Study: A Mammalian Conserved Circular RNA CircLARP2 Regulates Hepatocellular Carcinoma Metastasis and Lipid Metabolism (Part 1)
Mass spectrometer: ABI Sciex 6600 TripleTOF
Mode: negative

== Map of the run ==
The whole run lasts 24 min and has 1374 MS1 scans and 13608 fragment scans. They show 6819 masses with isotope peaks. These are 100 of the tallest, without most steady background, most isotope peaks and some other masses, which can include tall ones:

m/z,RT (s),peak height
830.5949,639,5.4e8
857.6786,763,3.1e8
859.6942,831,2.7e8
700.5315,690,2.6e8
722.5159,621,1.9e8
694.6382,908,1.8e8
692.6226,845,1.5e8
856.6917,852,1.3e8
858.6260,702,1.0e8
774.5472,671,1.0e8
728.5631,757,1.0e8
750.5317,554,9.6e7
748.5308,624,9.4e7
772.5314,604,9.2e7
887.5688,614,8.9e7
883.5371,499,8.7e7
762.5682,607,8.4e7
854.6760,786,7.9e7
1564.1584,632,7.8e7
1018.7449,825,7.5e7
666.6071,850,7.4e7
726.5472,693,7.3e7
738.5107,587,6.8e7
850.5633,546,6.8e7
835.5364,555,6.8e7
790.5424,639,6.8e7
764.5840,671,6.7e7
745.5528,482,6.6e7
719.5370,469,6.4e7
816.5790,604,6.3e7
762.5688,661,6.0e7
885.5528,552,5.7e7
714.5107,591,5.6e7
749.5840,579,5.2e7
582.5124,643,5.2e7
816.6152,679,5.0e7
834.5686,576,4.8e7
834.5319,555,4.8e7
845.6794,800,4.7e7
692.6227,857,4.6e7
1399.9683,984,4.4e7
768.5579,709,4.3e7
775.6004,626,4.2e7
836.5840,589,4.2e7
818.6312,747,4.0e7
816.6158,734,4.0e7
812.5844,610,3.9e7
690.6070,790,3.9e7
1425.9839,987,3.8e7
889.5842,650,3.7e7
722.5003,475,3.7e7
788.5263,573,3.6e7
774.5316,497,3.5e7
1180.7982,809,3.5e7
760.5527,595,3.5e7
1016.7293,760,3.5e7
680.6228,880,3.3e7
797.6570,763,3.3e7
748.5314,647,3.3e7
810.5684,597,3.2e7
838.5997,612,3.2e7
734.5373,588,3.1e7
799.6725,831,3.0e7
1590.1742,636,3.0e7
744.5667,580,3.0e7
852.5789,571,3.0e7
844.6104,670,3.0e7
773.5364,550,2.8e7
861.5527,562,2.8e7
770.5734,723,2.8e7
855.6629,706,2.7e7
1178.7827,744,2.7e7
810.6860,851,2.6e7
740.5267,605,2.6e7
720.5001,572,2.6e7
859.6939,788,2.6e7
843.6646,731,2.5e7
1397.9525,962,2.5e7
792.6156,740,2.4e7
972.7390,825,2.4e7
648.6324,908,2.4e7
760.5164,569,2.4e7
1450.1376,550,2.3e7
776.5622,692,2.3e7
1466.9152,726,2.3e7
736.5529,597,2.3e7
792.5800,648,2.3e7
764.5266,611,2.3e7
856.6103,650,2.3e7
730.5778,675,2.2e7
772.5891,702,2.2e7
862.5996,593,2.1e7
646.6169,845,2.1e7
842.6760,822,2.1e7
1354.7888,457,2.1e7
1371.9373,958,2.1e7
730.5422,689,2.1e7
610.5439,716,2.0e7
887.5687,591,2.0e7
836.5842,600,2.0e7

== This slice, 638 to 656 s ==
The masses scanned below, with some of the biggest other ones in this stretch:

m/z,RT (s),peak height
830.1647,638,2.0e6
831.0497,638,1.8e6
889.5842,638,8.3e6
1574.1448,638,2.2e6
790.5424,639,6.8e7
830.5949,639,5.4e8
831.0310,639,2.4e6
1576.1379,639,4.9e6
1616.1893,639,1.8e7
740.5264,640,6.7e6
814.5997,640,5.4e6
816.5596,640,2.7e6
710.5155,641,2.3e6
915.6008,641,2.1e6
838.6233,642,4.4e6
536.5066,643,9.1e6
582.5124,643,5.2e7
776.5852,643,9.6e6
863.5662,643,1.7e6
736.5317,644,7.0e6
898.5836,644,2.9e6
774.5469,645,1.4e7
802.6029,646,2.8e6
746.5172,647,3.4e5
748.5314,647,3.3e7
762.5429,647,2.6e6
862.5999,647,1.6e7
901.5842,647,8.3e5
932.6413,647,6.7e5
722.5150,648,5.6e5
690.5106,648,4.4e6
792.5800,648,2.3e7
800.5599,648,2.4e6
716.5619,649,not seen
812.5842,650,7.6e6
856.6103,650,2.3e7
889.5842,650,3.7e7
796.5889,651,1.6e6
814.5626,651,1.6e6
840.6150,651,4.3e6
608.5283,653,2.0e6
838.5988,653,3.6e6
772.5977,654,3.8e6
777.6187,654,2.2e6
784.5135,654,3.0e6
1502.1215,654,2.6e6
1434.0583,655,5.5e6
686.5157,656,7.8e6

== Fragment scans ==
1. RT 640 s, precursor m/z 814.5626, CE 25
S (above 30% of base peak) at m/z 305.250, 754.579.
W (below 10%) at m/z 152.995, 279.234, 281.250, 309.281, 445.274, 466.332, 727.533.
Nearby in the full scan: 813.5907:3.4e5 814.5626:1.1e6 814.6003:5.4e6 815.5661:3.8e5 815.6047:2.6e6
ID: Lipid PS 38:2 (C44H82NO10P, [M-H]-); chains and positions are not fixed. Estimated probability 0.90.
Peaks:
- 466.332 C23H49NO6P-
- 445.274 C23H42O6P-
- 309.281 C20H37O2-
- 305.250 C20H33O2-
- 281.250 C18H33O2-
- 279.234 C18H31O2-

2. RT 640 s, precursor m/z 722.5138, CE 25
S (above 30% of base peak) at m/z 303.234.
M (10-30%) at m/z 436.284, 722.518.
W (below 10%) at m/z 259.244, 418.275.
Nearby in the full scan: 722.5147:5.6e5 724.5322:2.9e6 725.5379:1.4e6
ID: Ion C41H73NO7P-, likely [M-H]- of C41H74NO7P; structure open. Estimated probability 1.00. Class: Glycerophospholipids.
Peaks:
- 722.518 C41H73NO7P- (precursor)
- 436.284 C21H43NO6P-
- 418.275 C21H41NO5P-
- 303.234 C20H31O2-
- 259.244 C19H31-

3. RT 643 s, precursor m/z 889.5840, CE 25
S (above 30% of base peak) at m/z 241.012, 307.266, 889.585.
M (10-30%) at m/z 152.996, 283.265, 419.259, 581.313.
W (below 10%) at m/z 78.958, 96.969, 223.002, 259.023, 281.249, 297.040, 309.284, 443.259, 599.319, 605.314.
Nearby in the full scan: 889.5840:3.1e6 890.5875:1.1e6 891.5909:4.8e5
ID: Fragments are those of a phosphatidylinositol. Mass fits PI 18:0_20:2, C47H87O13P, as [M-H]-.
Peaks:
- 889.585 C47H86O13P- (precursor)
- 581.313 C27H50O11P-
- 443.259 C23H40O6P-
- 419.259 C21H40O6P-
- 307.266 C20H35O2-
- 283.265 C18H35O2-
- 281.249 C18H33O2-
- 259.023 C6H12O9P-
- 241.012 C6H10O8P-
- 223.002 C6H8O7P-
- 152.996 C3H6O5P-
- 96.969 H2O4P-

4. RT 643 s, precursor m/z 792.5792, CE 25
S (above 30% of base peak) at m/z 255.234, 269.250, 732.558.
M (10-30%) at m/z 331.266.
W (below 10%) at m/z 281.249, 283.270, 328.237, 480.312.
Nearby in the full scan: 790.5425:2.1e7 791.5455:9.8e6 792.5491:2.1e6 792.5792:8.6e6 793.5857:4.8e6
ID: Lipid: PC 16:0_17:0 (C41H82NO8P, [M+HCOO]-). The spectrum gives chain length, not branching or attachment site.
Peaks:
- 732.558 C40H79NO8P- loss of C2H4O2
- 480.312 C23H47NO7P-
- 331.266 C22H35O2-
- 281.249 C18H33O2-
- 269.250 C17H33O2-
- 255.234 C16H31O2-

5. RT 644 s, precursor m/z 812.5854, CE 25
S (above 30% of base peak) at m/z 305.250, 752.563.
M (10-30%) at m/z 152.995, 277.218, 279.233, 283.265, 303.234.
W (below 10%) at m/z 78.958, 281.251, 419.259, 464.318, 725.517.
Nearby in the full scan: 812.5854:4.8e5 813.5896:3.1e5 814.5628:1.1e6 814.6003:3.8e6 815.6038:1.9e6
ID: Ion C45H83NO9P-, likely [M+HCOO]- of C44H82NO7P; structure open. Estimated probability 0.97. Class: Glycerophospholipids.
Peaks:
- 752.563 C43H79NO7P- loss of C2H4O2
- 419.259 C28H35O3-
- 305.250 C20H33O2-
- 303.234 C20H31O2-
- 283.265 C18H35O2-
- 279.233 C18H31O2-
- 277.218 C18H29O2-
- 152.995 C3H6O5P-
- 78.958 O3P-

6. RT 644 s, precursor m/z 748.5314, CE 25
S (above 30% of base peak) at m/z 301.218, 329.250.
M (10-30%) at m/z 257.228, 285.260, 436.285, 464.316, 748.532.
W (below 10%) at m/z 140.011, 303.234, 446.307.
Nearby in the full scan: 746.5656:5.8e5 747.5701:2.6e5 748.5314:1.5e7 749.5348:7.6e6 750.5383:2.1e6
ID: Ion C43H75NO7P-, likely [M-H]- of C43H76NO7P; structure open. Estimated probability 0.98. Class: Glycerophospholipids.
Peaks:
- 748.532 C43H75NO7P- (precursor)
- 464.316 C23H47NO6P-
- 436.285 C21H43NO6P-
- 329.250 C22H33O2-
- 303.234 C20H31O2-
- 301.218 C20H29O2-
- 285.260 C21H33-
- 257.228 C19H29-
- 140.011 C2H7NO4P-

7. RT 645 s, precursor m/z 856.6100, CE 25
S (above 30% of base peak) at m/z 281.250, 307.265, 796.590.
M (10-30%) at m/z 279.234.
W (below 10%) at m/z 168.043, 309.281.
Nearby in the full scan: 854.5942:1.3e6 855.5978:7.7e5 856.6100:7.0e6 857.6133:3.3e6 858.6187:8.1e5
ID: Lipid: PC 18:1_20:2 (C46H86NO8P, [M+HCOO]-).
Peaks:
- 796.590 C45H83NO8P- loss of C2H4O2
- 309.281 C20H37O2-
- 307.265 C20H35O2-
- 281.250 C18H33O2-
- 279.234 C18H31O2-
- 168.043 C4H11NO4P-

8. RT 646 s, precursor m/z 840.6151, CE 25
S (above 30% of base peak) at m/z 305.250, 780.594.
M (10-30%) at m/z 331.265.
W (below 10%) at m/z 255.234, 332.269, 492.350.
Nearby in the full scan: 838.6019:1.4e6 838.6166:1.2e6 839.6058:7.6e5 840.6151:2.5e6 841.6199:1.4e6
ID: Ion C47H87NO9P-, likely [M+HCOO]- of C46H86NO7P; structure open. Estimated probability 0.98. Class: Glycerophospholipids.
Peaks:
- 780.594 C45H83NO7P- loss of C2H4O2
- 331.265 C22H35O2-
- 305.250 C20H33O2-
- 255.234 C16H31O2-

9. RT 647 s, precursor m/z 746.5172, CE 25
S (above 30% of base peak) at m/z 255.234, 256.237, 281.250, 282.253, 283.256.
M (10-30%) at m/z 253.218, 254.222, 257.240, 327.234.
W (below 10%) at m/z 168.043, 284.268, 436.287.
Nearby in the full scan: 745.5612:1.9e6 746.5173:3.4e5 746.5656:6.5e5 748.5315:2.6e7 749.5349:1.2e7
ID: Best ion formula, uncertain: C43H73NO7P-. Estimated probability 0.57. The spectrum may be mixed.
Peaks:
- 436.287 C28H38NO3-
- 327.234 C22H31O2-
- 281.250 C18H33O2-
- 255.234 C16H31O2-
- 253.218 C16H29O2-
- 168.043 C4H11NO4P-

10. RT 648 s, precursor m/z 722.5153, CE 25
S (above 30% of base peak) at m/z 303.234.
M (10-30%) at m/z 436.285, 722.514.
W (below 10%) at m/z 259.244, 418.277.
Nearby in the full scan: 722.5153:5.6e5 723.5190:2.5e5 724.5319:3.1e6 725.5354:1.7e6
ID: Ion C41H73NO7P-, likely [M-H]- of C41H74NO7P; structure open. Estimated probability 1.00. Class: Glycerophospholipids.
Peaks:
- 722.514 C41H73NO7P- (precursor)
- 436.285 C21H43NO6P-
- 303.234 C20H31O2-
- 259.244 C19H31-

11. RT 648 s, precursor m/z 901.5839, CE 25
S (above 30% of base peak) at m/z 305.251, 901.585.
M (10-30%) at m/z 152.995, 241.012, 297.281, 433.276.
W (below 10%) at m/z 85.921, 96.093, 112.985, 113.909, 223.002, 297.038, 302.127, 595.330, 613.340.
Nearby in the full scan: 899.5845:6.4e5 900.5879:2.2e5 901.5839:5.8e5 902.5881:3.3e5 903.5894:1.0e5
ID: Lipid: PI 19:0_20:3 (C48H87O13P, [M-H]-).
Peaks:
- 901.585 C48H86O13P- (precursor)
- 433.276 C29H37O3-
- 297.281 C19H37O2-
- 241.012 C6H10O8P-
- 223.002 C6H8O7P-
- 152.995 C3H6O5P-

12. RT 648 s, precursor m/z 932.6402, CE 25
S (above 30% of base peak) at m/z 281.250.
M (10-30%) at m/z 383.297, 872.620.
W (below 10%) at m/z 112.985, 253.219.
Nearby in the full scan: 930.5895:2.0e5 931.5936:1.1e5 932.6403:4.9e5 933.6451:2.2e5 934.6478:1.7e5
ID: The fragments point to phosphatidylcholine: PC 18:1_26:6, C52H90NO8P, [M+HCOO]-. Chain lengths come from the fragments; sn-positions and double-bond positions are open.
Peaks:
- 872.620 C51H87NO8P- loss of C2H4O2
- 383.297 C26H39O2-
- 281.250 C18H33O2-
- 253.219 C16H29O2-

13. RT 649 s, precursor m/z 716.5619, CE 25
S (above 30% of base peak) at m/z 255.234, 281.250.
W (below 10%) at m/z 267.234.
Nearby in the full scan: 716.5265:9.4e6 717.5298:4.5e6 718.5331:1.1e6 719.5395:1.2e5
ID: The ion is C40H79NO7P-. Estimated probability 1.00. Class: Glycerophospholipids.
Peaks:
- 281.250 C18H33O2-
- 267.234 C17H31O2-
- 255.234 C16H31O2-

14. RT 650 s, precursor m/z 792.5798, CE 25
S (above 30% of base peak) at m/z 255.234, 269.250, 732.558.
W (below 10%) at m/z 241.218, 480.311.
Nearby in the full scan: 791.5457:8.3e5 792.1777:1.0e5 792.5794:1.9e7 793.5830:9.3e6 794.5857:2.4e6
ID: Fragments are those of a phosphatidylcholine. Mass fits PC 16:0_17:0, C41H82NO8P, as [M+HCOO]-. The spectrum gives chain length, not branching or attachment site.
Peaks:
- 732.558 C40H79NO8P- loss of C2H4O2
- 480.311 C23H47NO7P-
- 269.250 C17H33O2-
- 255.234 C16H31O2-
- 241.218 C15H29O2-

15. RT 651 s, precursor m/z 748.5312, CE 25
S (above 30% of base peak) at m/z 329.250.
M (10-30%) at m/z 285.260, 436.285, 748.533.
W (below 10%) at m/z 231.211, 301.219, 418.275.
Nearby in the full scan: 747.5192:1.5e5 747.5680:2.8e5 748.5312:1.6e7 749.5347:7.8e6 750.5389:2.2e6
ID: Ion C43H75NO7P-, likely [M-H]- of C43H76NO7P; structure open. Estimated probability 0.99. Class: Glycerophospholipids.
Peaks:
- 748.533 C43H75NO7P- (precursor)
- 436.285 C21H43NO6P-
- 418.275 C21H41NO5P-
- 329.250 C22H33O2-
- 301.219 C20H29O2-
- 285.260 C21H33-

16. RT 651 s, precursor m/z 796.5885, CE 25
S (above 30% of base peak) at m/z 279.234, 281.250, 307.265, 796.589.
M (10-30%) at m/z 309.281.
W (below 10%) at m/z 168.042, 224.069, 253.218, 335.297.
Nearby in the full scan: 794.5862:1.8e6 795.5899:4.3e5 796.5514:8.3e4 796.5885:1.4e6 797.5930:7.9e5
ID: Appears at about the same time as scan 7, whose fragments include this mass, so it may be a piece broken off in the ion source. Going by this scan only: Ion C45H83NO8P-, likely [M-H]- of C45H84NO8P; structure open. Estimated probability 0.99. Class: Glycerophospholipids.
Peaks:
- 796.589 C45H83NO8P- (precursor)
- 335.297 C22H39O2-
- 309.281 C20H37O2-
- 307.265 C20H35O2-
- 281.250 C18H33O2-
- 279.234 C18H31O2-
- 253.218 C16H29O2-
- 224.069 C7H15NO5P-

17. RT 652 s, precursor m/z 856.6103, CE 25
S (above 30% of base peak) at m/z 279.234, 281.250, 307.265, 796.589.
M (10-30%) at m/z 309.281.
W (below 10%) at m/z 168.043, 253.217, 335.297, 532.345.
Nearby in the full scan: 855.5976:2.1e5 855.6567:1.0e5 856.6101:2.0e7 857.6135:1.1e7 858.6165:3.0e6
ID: Level 3: PC 18:1_20:2 | C46H86NO8P | [M+HCOO]-. Double-bond positions are not determined.
Peaks:
- 796.589 C45H83NO8P- loss of C2H4O2
- 335.297 C22H39O2-
- 309.281 C20H37O2-
- 307.265 C20H35O2-
- 281.250 C18H33O2-
- 279.234 C18H31O2-
- 253.217 C16H29O2-
- 168.043 C4H11NO4P-

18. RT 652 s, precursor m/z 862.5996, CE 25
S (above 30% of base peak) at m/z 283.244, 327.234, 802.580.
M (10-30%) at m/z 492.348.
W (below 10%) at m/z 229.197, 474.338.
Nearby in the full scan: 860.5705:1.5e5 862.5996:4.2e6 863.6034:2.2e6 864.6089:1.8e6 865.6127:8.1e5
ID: Comes out with scan 8, and the two masses fit one molecule, C46H86NO7P, as [M+HCOO]- there and [M-H+HCOONa]- here. Going by this scan only: Ion C49H85NO9P-, likely [M+HCOO]- of C48H84NO7P; structure open. Estimated probability 0.97. Class: Glycerophospholipids.
Peaks:
- 802.580 C47H81NO7P- loss of C2H4O2
- 474.338 C25H49NO5P-
- 327.234 C22H31O2-
- 283.244 C21H31-
- 229.197 C17H25-

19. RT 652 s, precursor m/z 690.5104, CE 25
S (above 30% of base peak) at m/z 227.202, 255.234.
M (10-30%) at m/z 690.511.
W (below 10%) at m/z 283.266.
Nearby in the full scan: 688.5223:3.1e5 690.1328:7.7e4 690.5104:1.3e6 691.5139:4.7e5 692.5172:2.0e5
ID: phosphatidylethanolamine; PE 16:0_16:0; C37H74NO8P; [M-H]-. The spectrum gives chain length, not branching or attachment site.
Peaks:
- 690.511 C37H73NO8P- (precursor)
- 283.266 C18H35O2-
- 255.234 C16H31O2-
- 227.202 C14H27O2-

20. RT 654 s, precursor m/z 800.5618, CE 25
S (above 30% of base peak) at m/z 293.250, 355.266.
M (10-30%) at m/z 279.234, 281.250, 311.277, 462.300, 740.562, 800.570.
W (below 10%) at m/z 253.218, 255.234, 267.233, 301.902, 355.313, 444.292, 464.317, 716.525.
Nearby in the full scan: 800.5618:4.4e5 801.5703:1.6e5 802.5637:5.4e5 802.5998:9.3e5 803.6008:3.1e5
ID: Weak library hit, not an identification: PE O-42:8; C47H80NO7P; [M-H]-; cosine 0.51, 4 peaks.

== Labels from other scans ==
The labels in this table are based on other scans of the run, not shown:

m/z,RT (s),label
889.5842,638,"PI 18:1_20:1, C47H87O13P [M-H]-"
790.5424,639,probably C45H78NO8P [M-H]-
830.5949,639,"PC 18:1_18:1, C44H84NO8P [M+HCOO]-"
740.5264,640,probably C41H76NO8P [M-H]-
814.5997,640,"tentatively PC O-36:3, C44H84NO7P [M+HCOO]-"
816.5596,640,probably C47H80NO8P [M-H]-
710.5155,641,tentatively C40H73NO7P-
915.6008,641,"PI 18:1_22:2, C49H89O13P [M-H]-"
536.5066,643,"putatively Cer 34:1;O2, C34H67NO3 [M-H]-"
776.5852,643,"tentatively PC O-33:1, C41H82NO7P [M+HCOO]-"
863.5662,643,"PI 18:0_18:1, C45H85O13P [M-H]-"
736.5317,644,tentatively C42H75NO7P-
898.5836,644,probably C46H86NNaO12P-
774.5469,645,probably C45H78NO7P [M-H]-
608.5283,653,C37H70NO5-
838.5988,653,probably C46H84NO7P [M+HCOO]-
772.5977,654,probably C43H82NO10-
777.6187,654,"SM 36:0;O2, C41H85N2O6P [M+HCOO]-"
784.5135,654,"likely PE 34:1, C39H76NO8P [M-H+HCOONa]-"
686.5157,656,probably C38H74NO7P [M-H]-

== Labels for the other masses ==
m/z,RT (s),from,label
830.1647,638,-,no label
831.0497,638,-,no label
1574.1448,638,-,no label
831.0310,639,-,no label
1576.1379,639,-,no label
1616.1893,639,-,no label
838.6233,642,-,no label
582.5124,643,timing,probably [M+HCOO]- of the molecule that gives 536.5066 (putatively Cer 34:1;O2)
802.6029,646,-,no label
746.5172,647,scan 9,tentatively C43H73NO7P- (the spectrum may be mixed)
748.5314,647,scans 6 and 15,probably C43H76NO7P [M-H]-
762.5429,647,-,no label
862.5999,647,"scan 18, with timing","probably C48H84NO7P [M+HCOO]-, though it may just be [M-H+HCOONa]- of the molecule that gives 840.6150 (C46H86NO7P)"
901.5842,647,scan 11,"PI 19:0_20:3, C48H87O13P [M-H]-"
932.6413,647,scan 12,"PC 18:1_26:6, C52H90NO8P [M+HCOO]-"
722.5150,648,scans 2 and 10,probably C41H74NO7P [M-H]-
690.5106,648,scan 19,"PE 16:0_16:0, C37H74NO8P [M-H]-"
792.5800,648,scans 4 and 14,"PC 16:0_17:0, C41H82NO8P [M+HCOO]-"
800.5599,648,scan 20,no label
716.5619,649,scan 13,"C40H79NO7P- (not in the survey scan, so doubtful)"
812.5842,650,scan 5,probably C44H82NO7P [M+HCOO]-
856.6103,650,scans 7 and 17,"PC 18:1_20:2, C46H86NO8P [M+HCOO]-"
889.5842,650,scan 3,"PI 18:0_20:2, C47H87O13P [M-H]-"
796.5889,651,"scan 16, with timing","C45H83NO8P-, probably an in-source fragment of the molecule that gives 856.6103 (PC 18:1_20:2)"
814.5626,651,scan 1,"PS 38:2, C44H82NO10P [M-H]-"
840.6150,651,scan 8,probably C46H86NO7P [M+HCOO]-
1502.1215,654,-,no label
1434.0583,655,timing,probably [2M-H]- of the molecule that gives 784.5135 (likely PE 34:1)

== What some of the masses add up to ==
- At 643 s, 2 masses probably come from one molecule, putatively Cer 34:1;O2 (C34H67NO3): 536.5066 [M-H]- and 582.5124 [M+HCOO]-.
- At 650 s, 2 masses probably come from one molecule, PC 18:1_20:2 (C46H86NO8P): 856.6103 [M+HCOO]- and 796.5889 fragment.
- At 654 s, 2 masses probably come from one molecule, likely PE 34:1 (C39H76NO8P): 784.5135 [M-H+HCOONa]- and 1434.0583 [2M-H]-.